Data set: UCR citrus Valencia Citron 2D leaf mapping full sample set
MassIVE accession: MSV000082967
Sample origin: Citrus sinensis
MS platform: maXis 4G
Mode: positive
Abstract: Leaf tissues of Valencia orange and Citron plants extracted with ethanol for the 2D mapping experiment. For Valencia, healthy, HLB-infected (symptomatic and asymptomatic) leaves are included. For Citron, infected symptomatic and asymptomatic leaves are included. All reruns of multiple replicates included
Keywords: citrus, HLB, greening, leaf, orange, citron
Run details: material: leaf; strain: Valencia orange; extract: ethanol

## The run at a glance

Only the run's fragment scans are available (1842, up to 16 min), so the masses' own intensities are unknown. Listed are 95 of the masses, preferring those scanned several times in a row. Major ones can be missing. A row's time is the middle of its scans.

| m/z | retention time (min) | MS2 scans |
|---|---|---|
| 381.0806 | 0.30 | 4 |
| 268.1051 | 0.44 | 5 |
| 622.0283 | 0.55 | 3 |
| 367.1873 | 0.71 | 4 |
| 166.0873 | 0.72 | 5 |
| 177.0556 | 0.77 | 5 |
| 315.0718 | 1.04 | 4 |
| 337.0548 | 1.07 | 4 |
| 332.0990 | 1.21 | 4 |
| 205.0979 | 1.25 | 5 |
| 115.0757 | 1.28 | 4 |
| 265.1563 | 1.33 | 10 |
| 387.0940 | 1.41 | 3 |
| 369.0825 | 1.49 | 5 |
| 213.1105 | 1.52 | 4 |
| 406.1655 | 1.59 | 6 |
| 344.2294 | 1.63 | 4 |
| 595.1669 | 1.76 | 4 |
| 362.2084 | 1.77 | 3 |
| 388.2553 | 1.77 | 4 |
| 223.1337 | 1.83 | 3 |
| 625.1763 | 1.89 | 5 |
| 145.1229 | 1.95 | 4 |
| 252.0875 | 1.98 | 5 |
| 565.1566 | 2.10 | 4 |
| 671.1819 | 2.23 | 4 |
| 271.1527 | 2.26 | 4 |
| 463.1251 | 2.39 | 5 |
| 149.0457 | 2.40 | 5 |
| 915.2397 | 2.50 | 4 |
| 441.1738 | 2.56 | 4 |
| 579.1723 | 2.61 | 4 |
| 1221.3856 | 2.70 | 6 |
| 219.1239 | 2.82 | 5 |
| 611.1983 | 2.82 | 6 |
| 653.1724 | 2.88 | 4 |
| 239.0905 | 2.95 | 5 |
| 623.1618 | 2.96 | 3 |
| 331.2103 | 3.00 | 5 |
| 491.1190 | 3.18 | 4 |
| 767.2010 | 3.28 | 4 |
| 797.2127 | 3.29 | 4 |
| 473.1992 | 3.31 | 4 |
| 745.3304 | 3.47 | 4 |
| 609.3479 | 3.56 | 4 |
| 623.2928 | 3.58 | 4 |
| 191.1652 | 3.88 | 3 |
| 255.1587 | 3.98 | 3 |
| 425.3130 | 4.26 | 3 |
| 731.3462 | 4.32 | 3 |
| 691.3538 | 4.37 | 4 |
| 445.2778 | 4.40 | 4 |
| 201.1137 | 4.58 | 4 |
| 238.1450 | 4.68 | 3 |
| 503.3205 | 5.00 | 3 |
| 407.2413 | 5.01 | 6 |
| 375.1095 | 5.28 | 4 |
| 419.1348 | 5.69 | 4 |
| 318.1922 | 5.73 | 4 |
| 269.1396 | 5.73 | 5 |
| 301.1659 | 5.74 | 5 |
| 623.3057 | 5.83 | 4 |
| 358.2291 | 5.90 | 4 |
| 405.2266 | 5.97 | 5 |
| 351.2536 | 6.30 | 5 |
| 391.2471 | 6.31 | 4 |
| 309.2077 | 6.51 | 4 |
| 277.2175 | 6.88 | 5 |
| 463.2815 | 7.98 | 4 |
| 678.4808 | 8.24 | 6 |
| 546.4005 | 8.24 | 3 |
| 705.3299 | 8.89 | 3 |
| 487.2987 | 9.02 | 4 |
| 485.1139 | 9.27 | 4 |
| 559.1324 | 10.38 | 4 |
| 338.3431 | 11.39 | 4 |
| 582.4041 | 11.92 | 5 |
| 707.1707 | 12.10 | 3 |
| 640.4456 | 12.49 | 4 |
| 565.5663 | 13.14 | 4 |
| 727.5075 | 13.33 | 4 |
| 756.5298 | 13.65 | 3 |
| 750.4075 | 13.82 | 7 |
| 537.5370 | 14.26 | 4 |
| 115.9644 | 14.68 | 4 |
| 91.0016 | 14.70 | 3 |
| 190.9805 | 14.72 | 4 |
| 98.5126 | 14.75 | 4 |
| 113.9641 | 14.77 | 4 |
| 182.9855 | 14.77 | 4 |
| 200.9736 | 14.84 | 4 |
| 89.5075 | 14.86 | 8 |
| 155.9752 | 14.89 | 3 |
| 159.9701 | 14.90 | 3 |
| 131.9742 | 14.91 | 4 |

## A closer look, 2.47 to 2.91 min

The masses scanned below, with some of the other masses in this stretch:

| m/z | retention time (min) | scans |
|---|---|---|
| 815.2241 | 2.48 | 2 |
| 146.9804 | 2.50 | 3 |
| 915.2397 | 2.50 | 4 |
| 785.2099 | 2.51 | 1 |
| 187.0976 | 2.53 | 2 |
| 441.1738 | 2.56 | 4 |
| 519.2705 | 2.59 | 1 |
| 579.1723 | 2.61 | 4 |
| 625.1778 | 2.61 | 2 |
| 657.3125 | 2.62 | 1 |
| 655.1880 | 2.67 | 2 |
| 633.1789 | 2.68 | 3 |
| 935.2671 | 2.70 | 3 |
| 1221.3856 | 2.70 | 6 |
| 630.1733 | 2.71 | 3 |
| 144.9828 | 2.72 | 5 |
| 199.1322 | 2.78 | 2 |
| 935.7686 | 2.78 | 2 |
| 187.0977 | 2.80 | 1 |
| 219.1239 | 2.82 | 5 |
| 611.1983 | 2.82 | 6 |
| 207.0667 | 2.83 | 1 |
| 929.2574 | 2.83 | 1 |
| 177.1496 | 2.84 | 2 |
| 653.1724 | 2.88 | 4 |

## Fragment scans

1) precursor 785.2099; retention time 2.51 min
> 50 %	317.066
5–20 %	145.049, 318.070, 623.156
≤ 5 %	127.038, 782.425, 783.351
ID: C34H41O21+; most likely C34H40O21 as [M+H]+. No structure assigned. This scan alone may not settle the call. (p = 0.84).
Peak formulas, by exact mass:
  127.038 C6H7O3+
  145.049 C6H9O4+
  317.066 C16H13O7+

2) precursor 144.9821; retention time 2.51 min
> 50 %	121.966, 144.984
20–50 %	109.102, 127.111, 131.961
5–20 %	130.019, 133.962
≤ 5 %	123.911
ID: Likely inorganic or metal-containing ion. (p = 0.80)

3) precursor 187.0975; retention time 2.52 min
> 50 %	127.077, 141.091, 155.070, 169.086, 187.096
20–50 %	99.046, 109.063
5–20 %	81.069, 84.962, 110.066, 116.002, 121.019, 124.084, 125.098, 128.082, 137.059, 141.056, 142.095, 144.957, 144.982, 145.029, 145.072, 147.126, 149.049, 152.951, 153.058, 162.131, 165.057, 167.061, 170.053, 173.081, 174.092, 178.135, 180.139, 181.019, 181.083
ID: C9H15O4+; most likely C9H14O4 as [M+H]+. No structure assigned. (p = 0.82).
Peak formulas, by exact mass:
  125.098 C8H13O+ loss of CH2O3
  127.077 C7H11O2+ loss of C2H4O2
  141.056 C7H9O3+ loss of C2H6O
  141.091 C8H13O2+ loss of CH2O2
  155.070 C8H11O3+ loss of CH4O
  169.086 C9H13O3+ loss of H2O
  173.081 C8H13O4+ loss of CH2
  187.096 C9H15O4+ (precursor)

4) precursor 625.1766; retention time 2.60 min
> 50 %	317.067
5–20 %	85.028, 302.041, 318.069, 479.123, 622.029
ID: C28H32O16, [M+H]+: isorhamnetin-3-O-rutinoside or an isomer (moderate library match). OC1C(C)OC(OCC2OC(Oc3c(-c4ccc(O)c(OC)c4)oc4cc(O)cc(O)c4c3=O)C(O)C(O)C2O)C(O)C1O Ambiguous: Isorhamnetin 3-O-neohesperidoside (COc1cc(-c2oc3cc(O)cc(O)c3c(=O)c2OC2OC(CO)C(O)C(O)C2OC2OC(C)C(O)C(O)C2O)ccc1O) fits too. Class: Flavonoids.
Peak formulas, by exact mass:
  85.028 C4H5O2+
  317.067 C16H13O7+
  479.123 C22H23O12+

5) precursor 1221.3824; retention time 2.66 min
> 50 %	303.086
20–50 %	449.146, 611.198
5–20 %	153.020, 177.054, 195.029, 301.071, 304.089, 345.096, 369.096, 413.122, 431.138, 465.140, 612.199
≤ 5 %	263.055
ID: The ion is C56H69O30+. (p = 1.00). Likely class: Flavonoids.
Peak formulas, by exact mass:
  153.020 C7H5O4+
  177.054 C10H9O3+
  195.029 C9H7O5+
  263.055 C13H11O6+
  301.071 C16H13O6+
  303.086 C16H15O6+
  345.096 C18H17O7+
  369.096 C20H17O7+
  431.138 C22H23O9+
  449.146 C22H25O10+
  465.140 C22H25O11+

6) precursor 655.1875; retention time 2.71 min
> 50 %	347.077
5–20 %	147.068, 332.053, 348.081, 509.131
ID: The ion is C29H35O17+. (p = 1.00). Likely class: Flavonoids.
Peak formulas, by exact mass:
  332.053 C16H12O8+•
  347.077 C17H15O8+
  509.131 C23H25O13+

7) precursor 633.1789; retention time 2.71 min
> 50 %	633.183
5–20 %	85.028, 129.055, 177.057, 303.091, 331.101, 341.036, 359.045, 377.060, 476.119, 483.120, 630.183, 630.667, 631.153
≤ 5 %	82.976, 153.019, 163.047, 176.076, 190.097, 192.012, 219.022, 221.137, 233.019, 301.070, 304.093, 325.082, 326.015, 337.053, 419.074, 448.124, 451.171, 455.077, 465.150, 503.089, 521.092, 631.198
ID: Tentative composition C28H34NaO15+. (p = 0.86).
Ranked candidates for C28H34O15 [M+Na]+:
  Hesperidin, COc1ccc(C2CC(=O)c3c(O)cc(OC4OC(COC5OC(C)C(O)C(O)C5O)C(O)C(O)C4O)cc3O2)cc1O, p=0.07
  COc1ccc(C2CC(=O)c3c(O)cc(OC4OCC(O)(COC5OC(C)C(O)C(O)C5O)C(O)C4O)cc3O2)cc1O, p=0.05
  Clematin, COc1cc(C2CC(=O)c3c(O)cc(OC4OC(COC5OC(C)C(O)C(O)C5O)C(O)C(O)C4O)cc3O2)ccc1O, p=0.05
  COc1ccc(C2CC(=O)c3c(O)cc(OC4OC(CO)C(OC5OC(C)C(O)C(O)C5O)C(O)C4O)cc3O2)cc1O, p=0.03
  none of these, p=0.80
Peak formulas, by exact mass:
  85.028 C4H5O2+
  129.055 C6H9O3+
  153.019 C7H5O4+
  303.091 C9H19O11+
  326.015 C9H10O13+•
  331.101 C12H20NaO9+
  377.060 C10H17O15+
  448.124 C18H24O13+•
  633.183 C28H34NaO15+ (precursor)

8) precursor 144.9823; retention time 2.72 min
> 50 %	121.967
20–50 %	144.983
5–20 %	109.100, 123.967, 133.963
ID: Tentative composition C2H7ClO3P+. Some main peaks are unassigned, so the spectrum may be mixed.

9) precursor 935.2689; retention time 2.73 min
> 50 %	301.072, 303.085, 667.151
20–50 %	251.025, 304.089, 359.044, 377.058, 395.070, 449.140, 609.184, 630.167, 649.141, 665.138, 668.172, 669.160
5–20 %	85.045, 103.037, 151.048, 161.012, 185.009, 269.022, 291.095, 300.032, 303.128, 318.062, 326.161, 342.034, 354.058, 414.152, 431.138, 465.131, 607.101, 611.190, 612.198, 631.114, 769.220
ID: Tentative composition C39H51O26+. (p = 0.81).
Peak formulas, by exact mass:
  185.009 C7H5O6+
  291.095 C8H19O11+
  301.072 C16H13O6+
  303.128 C10H23O10+
  318.062 C12H14O10+•
  354.058 C15H14O10+•
  377.058 C10H17O15+
  414.152 C19H26O10+•
  449.140 C29H21O5+
  607.101 C19H27O22+
  609.184 C28H33O15+
  630.167 C23H34O20+•
  631.114 C25H27O19+
  649.141 C29H29O17+
  665.138 C29H29O18+
  667.151 C29H31O18+
  668.172 C22H36O23+•
  669.160 C18H37O26+
  769.220 C34H41O20+

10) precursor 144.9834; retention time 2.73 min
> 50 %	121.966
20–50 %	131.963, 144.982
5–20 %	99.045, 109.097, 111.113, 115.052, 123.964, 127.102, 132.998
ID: Likely inorganic or metal-containing ion. (p = 0.80)

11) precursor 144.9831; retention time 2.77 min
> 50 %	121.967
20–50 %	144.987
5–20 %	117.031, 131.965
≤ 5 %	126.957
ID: Likely inorganic or metal-containing ion. (p = 0.80)

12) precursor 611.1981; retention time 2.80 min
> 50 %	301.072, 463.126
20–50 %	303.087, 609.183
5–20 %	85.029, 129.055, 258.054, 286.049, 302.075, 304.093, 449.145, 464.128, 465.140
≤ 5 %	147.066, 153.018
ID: Likely Hesperidin, COc1ccc(C2CC(=O)c3c(O)cc(OC4OC(COC5OC(C)C(O)C(O)C5O)C(O)C(O)C4O)cc3O2)cc1O or a close isomer (C28H34O15, [M+H]+). (p = 0.82).
Ranked candidates for C28H34O15 [M+H]+:
  Hesperidin, COc1ccc(C2CC(=O)c3c(O)cc(OC4OC(COC5OC(C)C(O)C(O)C5O)C(O)C(O)C4O)cc3O2)cc1O, p=0.35
  Neohesperidin, COc1ccc(C2CC(=O)c3c(O)cc(OC4OC(CO)C(O)C(O)C4OC4OC(C)C(O)C(O)C4O)cc3O2)cc1O, p=0.04
  Clematin, COc1cc(C2CC(=O)c3c(O)cc(OC4OC(COC5OC(C)C(O)C(O)C5O)C(O)C(O)C4O)cc3O2)ccc1O, p=0.04
  COc1ccc(C=CC(=O)c2c(O)cc(OC3OC(CO)C(O)C(O)C3OC3OC(C)C(O)C(O)C3O)cc2O)cc1O, p=0.04
  none of these, p=0.53
Peak formulas, by exact mass:
  85.029 C4H5O2+
  129.055 C6H9O3+
  147.066 C6H11O4+
  153.018 C7H5O4+
  286.049 C15H10O6+•
  301.072 C16H13O6+
  303.087 C16H15O6+
  449.145 C22H25O10+
  463.126 C22H23O11+
  465.140 C22H25O11+

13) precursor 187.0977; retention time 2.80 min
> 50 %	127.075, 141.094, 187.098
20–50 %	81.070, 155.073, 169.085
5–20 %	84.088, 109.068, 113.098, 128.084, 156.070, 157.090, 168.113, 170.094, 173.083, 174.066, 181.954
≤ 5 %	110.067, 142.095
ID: C9H15O4+; most likely C9H14O4 as [M+H]+. No structure assigned. This scan alone may not settle the call. (p = 0.79).
Peak formulas, by exact mass:
  81.070 C6H9+
  127.075 C7H11O2+ loss of C2H4O2
  187.098 C9H15O4+ (precursor)

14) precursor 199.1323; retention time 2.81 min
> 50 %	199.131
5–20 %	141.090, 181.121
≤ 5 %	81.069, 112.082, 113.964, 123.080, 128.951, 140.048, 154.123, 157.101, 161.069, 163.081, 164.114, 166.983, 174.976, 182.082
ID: Mass differences fit H2O to 181.121.

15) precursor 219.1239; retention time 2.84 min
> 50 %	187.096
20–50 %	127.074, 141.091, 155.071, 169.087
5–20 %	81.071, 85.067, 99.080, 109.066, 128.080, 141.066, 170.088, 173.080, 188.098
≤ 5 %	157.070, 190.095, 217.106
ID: C10H19O5+; most likely C10H18O5 as [M+H]+. No structure assigned. (p = 0.96).
Peak formulas, by exact mass:
  81.071 C6H9+
  99.080 C6H11O+
  109.066 C7H9O+
  141.091 C8H13O2+ loss of C2H6O3
  155.071 C8H11O3+
  169.087 C9H13O3+
  173.080 C8H13O4+ loss of C2H6O
  187.096 C9H15O4+ loss of CH4O

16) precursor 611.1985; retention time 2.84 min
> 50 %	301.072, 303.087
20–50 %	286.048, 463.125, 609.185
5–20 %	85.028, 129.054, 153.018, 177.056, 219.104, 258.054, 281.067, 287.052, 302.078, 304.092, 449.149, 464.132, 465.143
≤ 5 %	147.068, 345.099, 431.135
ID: Likely Hesperidin, COc1ccc(C2CC(=O)c3c(O)cc(OC4OC(COC5OC(C)C(O)C(O)C5O)C(O)C(O)C4O)cc3O2)cc1O or a close isomer (C28H34O15, [M+H]+). (p = 0.82). Likely class: Flavonoids.
Ranked candidates for C28H34O15 [M+H]+:
  Hesperidin, COc1ccc(C2CC(=O)c3c(O)cc(OC4OC(COC5OC(C)C(O)C(O)C5O)C(O)C(O)C4O)cc3O2)cc1O, p=0.35
  Neohesperidin, COc1ccc(C2CC(=O)c3c(O)cc(OC4OC(CO)C(O)C(O)C4OC4OC(C)C(O)C(O)C4O)cc3O2)cc1O, p=0.04
  Clematin, COc1cc(C2CC(=O)c3c(O)cc(OC4OC(COC5OC(C)C(O)C(O)C5O)C(O)C(O)C4O)cc3O2)ccc1O, p=0.04
  COc1ccc(C=CC(=O)c2c(O)cc(OC3OC(CO)C(O)C(O)C3OC3OC(C)C(O)C(O)C3O)cc2O)cc1O, p=0.04
  none of these, p=0.53
Peak formulas, by exact mass:
  85.028 C4H5O2+
  129.054 C6H9O3+
  153.018 C7H5O4+
  177.056 C10H9O3+
  219.104 C13H15O3+
  258.054 C14H10O5+•
  281.067 C13H13O7+
  286.048 C15H10O6+•
  301.072 C16H13O6+
  303.087 C16H15O6+
  345.099 C18H17O7+
  431.135 C22H23O9+
  463.125 C22H23O11+
  464.132 C22H24O11+•
  465.143 C22H25O11+

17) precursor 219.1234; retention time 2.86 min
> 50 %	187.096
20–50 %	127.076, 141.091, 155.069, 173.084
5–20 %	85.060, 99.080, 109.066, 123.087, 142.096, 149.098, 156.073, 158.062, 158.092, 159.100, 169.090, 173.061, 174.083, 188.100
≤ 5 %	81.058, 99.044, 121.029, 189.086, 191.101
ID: The ion is C10H19O5+. This scan alone may not settle the call.

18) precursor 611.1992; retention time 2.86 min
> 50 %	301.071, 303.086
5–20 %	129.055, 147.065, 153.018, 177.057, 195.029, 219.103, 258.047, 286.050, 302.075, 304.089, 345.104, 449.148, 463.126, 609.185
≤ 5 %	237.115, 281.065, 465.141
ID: Likely Hesperidin, COc1ccc(C2CC(=O)c3c(O)cc(OC4OC(COC5OC(C)C(O)C(O)C5O)C(O)C(O)C4O)cc3O2)cc1O or a close isomer (C28H34O15, [M+H]+). (p = 0.80). Likely class: Flavonoids.
Ranked candidates for C28H34O15 [M+H]+:
  Hesperidin, COc1ccc(C2CC(=O)c3c(O)cc(OC4OC(COC5OC(C)C(O)C(O)C5O)C(O)C(O)C4O)cc3O2)cc1O, p=0.34
  Neohesperidin, COc1ccc(C2CC(=O)c3c(O)cc(OC4OC(CO)C(O)C(O)C4OC4OC(C)C(O)C(O)C4O)cc3O2)cc1O, p=0.04
  Clematin, COc1cc(C2CC(=O)c3c(O)cc(OC4OC(COC5OC(C)C(O)C(O)C5O)C(O)C(O)C4O)cc3O2)ccc1O, p=0.04
  COc1ccc(C=CC(=O)c2c(O)cc(OC3OC(CO)C(O)C(O)C3OC3OC(C)C(O)C(O)C3O)cc2O)cc1O, p=0.04
  none of these, p=0.54
Peak formulas, by exact mass:
  129.055 C6H9O3+
  147.065 C6H11O4+
  153.018 C7H5O4+
  195.029 C9H7O5+
  219.103 C13H15O3+
  281.065 C13H13O7+
  286.050 C15H10O6+•
  301.071 C16H13O6+
  303.086 C16H15O6+
  345.104 C11H21O12+
  449.148 C22H25O10+
  463.126 C22H23O11+
  465.141 C22H25O11+

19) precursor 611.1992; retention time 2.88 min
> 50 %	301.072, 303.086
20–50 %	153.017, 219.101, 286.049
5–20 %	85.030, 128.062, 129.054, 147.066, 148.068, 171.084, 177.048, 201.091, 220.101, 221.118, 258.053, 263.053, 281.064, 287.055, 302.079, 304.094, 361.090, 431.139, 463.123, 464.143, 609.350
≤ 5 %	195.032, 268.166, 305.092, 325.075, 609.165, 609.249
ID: C28H35O15+; most likely C28H34O15 as [M+H]+. No structure assigned. (p = 0.87).
Ranked candidates for C28H34O15 [M+H]+:
  Hesperidin, COc1ccc(C2CC(=O)c3c(O)cc(OC4OC(COC5OC(C)C(O)C(O)C5O)C(O)C(O)C4O)cc3O2)cc1O, p=0.17
  Neohesperidin, COc1ccc(C2CC(=O)c3c(O)cc(OC4OC(CO)C(O)C(O)C4OC4OC(C)C(O)C(O)C4O)cc3O2)cc1O, p=0.07
  Clematin, COc1cc(C2CC(=O)c3c(O)cc(OC4OC(COC5OC(C)C(O)C(O)C5O)C(O)C(O)C4O)cc3O2)ccc1O, p=0.03
  none of these, p=0.73
Peak formulas, by exact mass:
  129.054 C6H9O3+
  147.066 C6H11O4+
  201.091 C13H13O2+
  221.118 C13H17O3+
  258.053 C14H10O5+•
  286.049 C15H10O6+•
  301.072 C16H13O6+
  303.086 C16H15O6+
  304.094 C16H16O6+•
  463.123 C22H23O11+

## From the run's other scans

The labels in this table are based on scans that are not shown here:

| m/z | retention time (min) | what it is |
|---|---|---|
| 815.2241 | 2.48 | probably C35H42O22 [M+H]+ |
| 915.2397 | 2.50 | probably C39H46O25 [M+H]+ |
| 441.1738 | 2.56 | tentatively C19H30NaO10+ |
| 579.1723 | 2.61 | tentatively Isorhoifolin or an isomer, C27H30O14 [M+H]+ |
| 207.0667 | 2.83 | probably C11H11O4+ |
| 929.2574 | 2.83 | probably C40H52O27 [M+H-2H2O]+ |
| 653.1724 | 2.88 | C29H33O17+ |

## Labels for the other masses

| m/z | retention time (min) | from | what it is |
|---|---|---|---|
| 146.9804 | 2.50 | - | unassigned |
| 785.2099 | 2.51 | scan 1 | probably C34H40O21 [M+H]+ |
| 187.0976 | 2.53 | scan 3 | probably C9H14O4 [M+H]+ |
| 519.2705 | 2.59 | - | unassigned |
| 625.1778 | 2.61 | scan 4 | tentatively isorhamnetin-3-O-rutinoside or an isomer, C28H32O16 [M+H]+ |
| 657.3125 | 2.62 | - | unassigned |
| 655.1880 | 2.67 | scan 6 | C29H35O17+ |
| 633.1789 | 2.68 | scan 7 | tentatively C28H34NaO15+ |
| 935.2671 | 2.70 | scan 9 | tentatively C39H51O26+ |
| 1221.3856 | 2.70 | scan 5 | C56H69O30+ |
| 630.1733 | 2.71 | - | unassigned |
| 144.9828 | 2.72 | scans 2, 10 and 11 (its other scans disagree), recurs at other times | probably an inorganic or metal-containing ion (perhaps background, or a peak's tail) |
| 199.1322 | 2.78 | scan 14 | unassigned |
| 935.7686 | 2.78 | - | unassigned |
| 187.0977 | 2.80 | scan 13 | probably C9H14O4 [M+H]+ |
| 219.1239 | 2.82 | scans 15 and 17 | probably C10H18O5 [M+H]+ |
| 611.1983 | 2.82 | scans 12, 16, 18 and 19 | likely Hesperidin or an isomer, C28H34O15 [M+H]+ |
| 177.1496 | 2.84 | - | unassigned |